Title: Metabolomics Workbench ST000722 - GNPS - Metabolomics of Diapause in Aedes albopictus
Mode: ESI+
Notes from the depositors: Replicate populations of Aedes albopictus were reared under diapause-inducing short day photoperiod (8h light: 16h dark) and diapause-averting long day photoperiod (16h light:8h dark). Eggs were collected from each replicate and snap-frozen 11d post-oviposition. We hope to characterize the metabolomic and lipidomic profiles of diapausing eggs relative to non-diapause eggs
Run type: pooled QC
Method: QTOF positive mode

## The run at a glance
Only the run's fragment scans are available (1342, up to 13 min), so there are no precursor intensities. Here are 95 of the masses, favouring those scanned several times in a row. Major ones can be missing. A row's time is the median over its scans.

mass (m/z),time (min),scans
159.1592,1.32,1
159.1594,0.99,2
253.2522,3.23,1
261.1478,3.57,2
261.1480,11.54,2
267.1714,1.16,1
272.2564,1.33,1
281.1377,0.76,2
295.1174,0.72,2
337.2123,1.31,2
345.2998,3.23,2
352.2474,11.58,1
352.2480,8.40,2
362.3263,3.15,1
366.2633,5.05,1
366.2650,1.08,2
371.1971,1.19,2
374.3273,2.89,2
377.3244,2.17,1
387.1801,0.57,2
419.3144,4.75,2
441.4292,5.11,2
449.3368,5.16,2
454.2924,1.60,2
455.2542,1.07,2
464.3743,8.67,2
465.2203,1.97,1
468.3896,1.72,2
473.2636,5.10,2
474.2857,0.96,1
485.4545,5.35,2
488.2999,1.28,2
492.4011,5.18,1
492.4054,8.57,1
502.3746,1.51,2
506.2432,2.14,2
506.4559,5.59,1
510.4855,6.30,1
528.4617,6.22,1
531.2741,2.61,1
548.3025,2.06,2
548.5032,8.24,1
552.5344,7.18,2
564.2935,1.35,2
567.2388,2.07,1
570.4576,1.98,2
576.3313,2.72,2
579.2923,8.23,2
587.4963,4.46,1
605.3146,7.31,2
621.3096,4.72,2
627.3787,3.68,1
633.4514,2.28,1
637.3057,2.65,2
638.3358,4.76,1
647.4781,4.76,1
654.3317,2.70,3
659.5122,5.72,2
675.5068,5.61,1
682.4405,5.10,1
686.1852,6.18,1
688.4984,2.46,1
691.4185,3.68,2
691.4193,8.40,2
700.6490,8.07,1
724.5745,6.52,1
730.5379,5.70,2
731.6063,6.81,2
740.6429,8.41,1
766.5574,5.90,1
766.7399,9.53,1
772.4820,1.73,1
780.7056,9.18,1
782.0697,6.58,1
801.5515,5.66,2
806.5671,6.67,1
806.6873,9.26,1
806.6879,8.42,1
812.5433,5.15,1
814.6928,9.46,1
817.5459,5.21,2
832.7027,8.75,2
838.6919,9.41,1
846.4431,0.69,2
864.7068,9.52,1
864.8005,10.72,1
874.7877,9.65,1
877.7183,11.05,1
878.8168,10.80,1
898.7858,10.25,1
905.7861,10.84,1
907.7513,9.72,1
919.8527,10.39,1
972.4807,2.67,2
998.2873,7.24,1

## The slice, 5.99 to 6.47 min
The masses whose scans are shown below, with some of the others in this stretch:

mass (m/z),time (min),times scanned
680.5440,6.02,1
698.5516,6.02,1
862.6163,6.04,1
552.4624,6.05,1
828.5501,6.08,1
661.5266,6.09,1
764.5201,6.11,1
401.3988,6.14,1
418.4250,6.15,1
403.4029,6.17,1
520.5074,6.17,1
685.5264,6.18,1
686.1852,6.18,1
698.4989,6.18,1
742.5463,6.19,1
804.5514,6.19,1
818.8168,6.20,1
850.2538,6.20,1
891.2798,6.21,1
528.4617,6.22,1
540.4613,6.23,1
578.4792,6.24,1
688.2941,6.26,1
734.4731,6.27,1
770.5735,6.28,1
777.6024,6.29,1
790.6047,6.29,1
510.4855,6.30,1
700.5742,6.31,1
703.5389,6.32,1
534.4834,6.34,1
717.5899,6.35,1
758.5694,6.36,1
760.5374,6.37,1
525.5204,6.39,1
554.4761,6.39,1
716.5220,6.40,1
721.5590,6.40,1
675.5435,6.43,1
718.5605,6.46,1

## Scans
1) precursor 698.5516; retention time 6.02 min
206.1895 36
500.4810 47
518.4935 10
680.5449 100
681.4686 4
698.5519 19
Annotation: Tentatively the lipid HexCer 34:2;O2 (C40H75NO8, [M+H]+).
Annotated peaks:
- 206.1895 C14H24N+
- 500.4810 C34H62NO+
- 518.4935 C34H64NO2+
- 680.5449 C40H74NO7+ (loss of H2O)
- 698.5519 precursor

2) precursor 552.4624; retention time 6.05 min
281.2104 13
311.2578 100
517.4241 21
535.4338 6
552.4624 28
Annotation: DG 14:2_16:1, C33H58O5, [M+NH4]+; diacylglycerol by its class-specific fragments.
Annotated peaks:
- 281.2104 C17H29O3+
- 311.2578 C19H35O3+
- 517.4241 C33H57O4+ (loss of H2O + NH3)
- 535.4338 C33H59O5+ (loss of NH3)
- 552.4624 precursor

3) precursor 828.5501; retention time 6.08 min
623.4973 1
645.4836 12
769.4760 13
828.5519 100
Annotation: Likely formula C46H80NO8P ([M+Na]+, ion C46H80NNaO8P+). Class: Glycerophospholipids.
Annotated peaks:
- 769.4760 C43H71NaO8P+ (loss of C3H9N)
- 828.5519 precursor

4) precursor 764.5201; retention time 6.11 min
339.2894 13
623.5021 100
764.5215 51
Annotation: Level 3: PE 38:6 | C43H74NO8P | [M+H]+.
Annotated peaks:
- 339.2894 C21H39O3+
- 764.5215 precursor

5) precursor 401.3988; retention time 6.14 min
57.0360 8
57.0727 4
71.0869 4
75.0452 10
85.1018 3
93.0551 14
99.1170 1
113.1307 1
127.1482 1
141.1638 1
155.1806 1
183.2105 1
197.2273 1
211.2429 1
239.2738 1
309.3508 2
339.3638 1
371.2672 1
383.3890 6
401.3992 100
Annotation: Tentatively the lipid MG O-22:0 (C25H52O3, [M+H]+).

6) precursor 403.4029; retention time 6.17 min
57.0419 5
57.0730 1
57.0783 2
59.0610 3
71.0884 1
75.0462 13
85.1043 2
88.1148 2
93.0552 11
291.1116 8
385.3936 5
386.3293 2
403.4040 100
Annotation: Mass differences fit H2O to 385.3936. By mass alone: 93.0552 C3H9O3+, 59.0610 C2H7N2+.

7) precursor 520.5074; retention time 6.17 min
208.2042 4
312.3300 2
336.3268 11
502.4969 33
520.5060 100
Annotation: Mass differences fit H2O to 502.4969. Ranked ion formulas (unconfirmed): C34H66NO2+ 0.96. If C34H66NO2+: peaks explained: 502.4969 C34H64NO+, 336.3268 C22H42NO+.

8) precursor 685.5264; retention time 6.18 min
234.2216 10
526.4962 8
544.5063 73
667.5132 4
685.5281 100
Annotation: Tentative composition C38H74N2O6P+.

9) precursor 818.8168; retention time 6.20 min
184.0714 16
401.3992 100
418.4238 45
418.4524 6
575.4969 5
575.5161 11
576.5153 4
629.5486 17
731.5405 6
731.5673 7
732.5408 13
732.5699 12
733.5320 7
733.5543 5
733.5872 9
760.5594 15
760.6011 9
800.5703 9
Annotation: Comes out with scan 5, and together they fit one molecule, C25H52O3, as [M+H]+ there and [2M+NH4]+ here. The ion is then C50H108NO6+.

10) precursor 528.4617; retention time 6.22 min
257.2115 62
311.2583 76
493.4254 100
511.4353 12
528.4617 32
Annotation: Lipid: DG 12:0_16:1 (C31H58O5, [M+NH4]+).
Annotated peaks:
- 257.2115 C15H29O3+
- 311.2583 C19H35O3+
- 493.4254 C31H57O4+ (loss of H2O + NH3)
- 511.4353 C31H59O5+ (loss of NH3)
- 528.4617 precursor

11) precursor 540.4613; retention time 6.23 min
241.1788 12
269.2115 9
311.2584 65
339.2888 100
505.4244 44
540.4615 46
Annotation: diacylglycerol; DG 29:2; C32H58O5; [M+NH4]+.
Annotated peaks:
- 241.1788 C14H25O3+
- 269.2115 C16H29O3+
- 311.2584 C19H35O3+
- 339.2888 C21H39O3+
- 505.4244 C32H57O4+ (loss of H2O + NH3)
- 540.4615 precursor

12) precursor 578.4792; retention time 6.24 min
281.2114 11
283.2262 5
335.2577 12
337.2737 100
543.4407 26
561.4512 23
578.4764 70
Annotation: Fragments are those of a diacylglycerol. Mass fits DG 32:4, C35H60O5, as [M+NH4]+.
Annotated peaks:
- 281.2114 C17H29O3+
- 283.2262 C17H31O3+
- 335.2577 C21H35O3+
- 337.2737 C21H37O3+
- 543.4407 C35H59O4+ (loss of H2O + NH3)
- 561.4512 C35H61O5+ (loss of NH3)
- 578.4764 precursor

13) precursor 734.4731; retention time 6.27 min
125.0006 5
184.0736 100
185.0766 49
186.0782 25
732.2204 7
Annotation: The ion is best explained as C41H69NO8P+.
Annotated peaks:
- 125.0006 C2H6O4P+
- 184.0736 C5H15NO4P+

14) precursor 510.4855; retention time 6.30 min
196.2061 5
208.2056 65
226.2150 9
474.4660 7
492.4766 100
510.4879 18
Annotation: Likely formula C32H63NO3 ([M+H]+, ion C32H64NO3+). Class: Sphingolipids.
Annotated peaks:
- 196.2061 C13H26N+
- 208.2056 C14H26N+
- 474.4660 C32H60NO+ (loss of 2 H2O)
- 492.4766 C32H62NO2+ (loss of H2O)
- 510.4879 precursor

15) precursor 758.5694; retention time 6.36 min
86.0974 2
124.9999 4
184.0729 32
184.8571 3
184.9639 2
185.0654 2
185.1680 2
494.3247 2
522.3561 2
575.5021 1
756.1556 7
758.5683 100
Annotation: [M+H]+ of PC 34:2, C42H80NO8P (rule-based lipid annotation).
Annotated peaks:
- 86.0974 C5H12N+
- 124.9999 C2H6O4P+
- 184.0729 C5H15NO4P+
- 494.3247 C24H49NO7P+
- 522.3561 C26H53NO7P+
- 575.5021 C37H67O4+
- 758.5683 precursor

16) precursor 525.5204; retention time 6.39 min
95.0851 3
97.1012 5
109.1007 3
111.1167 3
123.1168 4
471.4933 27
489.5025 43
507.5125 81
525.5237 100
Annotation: Likely formula C34H68O3 ([M+H]+, ion C34H69O3+).
Annotated peaks:
- 95.0851 C7H11+
- 97.1012 C7H13+
- 109.1007 C8H13+
- 111.1167 C8H15+
- 123.1168 C9H15+
- 471.4933 C34H63+ (loss of 3 H2O)
- 489.5025 C34H65O+ (loss of 2 H2O)
- 507.5125 C34H67O2+ (loss of H2O)
- 525.5237 precursor

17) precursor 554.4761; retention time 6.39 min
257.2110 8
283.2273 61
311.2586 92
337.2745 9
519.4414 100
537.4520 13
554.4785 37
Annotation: Lipid: DG 14:1_16:1 (C33H60O5, [M+NH4]+). Chain lengths come from the fragments; sn-positions and double-bond positions are open.
Annotated peaks:
- 257.2110 C15H29O3+
- 283.2273 C17H31O3+
- 311.2586 C19H35O3+
- 337.2745 C21H37O3+
- 519.4414 C33H59O4+ (loss of H2O + NH3)
- 537.4520 C33H61O5+ (loss of NH3)
- 554.4785 precursor

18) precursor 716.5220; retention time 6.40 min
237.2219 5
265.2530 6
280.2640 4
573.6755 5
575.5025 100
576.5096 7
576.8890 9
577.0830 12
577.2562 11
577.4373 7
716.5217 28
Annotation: phosphatidylethanolamine; PE 34:2; C39H74NO8P; [M+H]+.
Annotated peaks:
- 237.2219 C16H29O+
- 265.2530 C18H33O+
- 280.2640 C18H34NO+
- 575.5025 C37H67O4+
- 576.5096 C33H71NO4P+
- 716.5217 precursor

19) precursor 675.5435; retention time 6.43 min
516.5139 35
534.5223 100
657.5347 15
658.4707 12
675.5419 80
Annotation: [M+H]+ of PE-Cer 35:1;O2, C37H75N2O6P.
Annotated peaks:
- 516.5139 C35H66NO+
- 534.5223 C35H68NO2+
- 657.5347 C37H74N2O5P+ (loss of H2O)
- 675.5419 precursor

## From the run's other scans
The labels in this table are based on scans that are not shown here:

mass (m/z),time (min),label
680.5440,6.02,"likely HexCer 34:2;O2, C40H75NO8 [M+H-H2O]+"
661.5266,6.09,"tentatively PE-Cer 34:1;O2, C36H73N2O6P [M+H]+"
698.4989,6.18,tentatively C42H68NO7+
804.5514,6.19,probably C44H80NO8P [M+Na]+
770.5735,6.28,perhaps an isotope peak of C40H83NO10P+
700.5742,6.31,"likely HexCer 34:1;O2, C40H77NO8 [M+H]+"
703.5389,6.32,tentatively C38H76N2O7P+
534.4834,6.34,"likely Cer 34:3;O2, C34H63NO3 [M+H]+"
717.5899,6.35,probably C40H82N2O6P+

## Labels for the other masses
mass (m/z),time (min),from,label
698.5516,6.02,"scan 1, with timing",probably [M+H]+ of the molecule that gives 680.5440 (likely HexCer 34:2;O2)
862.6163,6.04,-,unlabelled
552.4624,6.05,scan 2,"DG 14:2_16:1, C33H58O5 [M+NH4]+"
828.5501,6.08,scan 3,probably C46H80NO8P [M+Na]+
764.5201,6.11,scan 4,"PE 38:6, C43H74NO8P [M+H]+"
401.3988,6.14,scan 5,"tentatively MG O-22:0, C25H52O3 [M+H]+"
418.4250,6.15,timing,probably [M+NH4]+ of the molecule that gives 401.3988 (tentatively MG O-22:0)
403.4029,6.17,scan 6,unlabelled
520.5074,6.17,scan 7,unlabelled
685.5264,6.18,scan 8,tentatively C38H74N2O6P+
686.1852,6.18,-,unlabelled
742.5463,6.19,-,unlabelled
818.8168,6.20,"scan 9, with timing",probably [2M+NH4]+ of the molecule that gives 401.3988 (tentatively MG O-22:0)
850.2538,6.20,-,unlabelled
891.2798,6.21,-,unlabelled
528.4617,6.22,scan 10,"DG 12:0_16:1, C31H58O5 [M+NH4]+"
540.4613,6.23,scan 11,"DG 29:2, C32H58O5 [M+NH4]+"
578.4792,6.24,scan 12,"DG 32:4, C35H60O5 [M+NH4]+"
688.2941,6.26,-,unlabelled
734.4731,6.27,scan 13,C41H69NO8P+
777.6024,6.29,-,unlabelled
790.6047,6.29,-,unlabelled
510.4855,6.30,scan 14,probably C32H63NO3 [M+H]+
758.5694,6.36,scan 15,"PC 34:2, C42H80NO8P [M+H]+"
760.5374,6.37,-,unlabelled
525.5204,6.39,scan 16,probably C34H68O3 [M+H]+
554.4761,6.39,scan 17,"DG 14:1_16:1, C33H60O5 [M+NH4]+"
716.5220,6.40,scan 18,"PE 34:2, C39H74NO8P [M+H]+"
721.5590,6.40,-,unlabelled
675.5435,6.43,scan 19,"PE-Cer 35:1;O2, C37H75N2O6P [M+H]+"
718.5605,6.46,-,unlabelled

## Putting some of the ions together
- At 6.02 min, 2 masses probably come from one molecule, likely HexCer 34:2;O2 (C40H75NO8): 680.5440 [M+H-H2O]+ and 698.5516 [M+H]+.
- At 6.14 min, 3 masses probably come from one molecule, tentatively MG O-22:0 (C25H52O3): 401.3988 [M+H]+, 418.4250 [M+NH4]+ and 818.8168 [2M+NH4]+.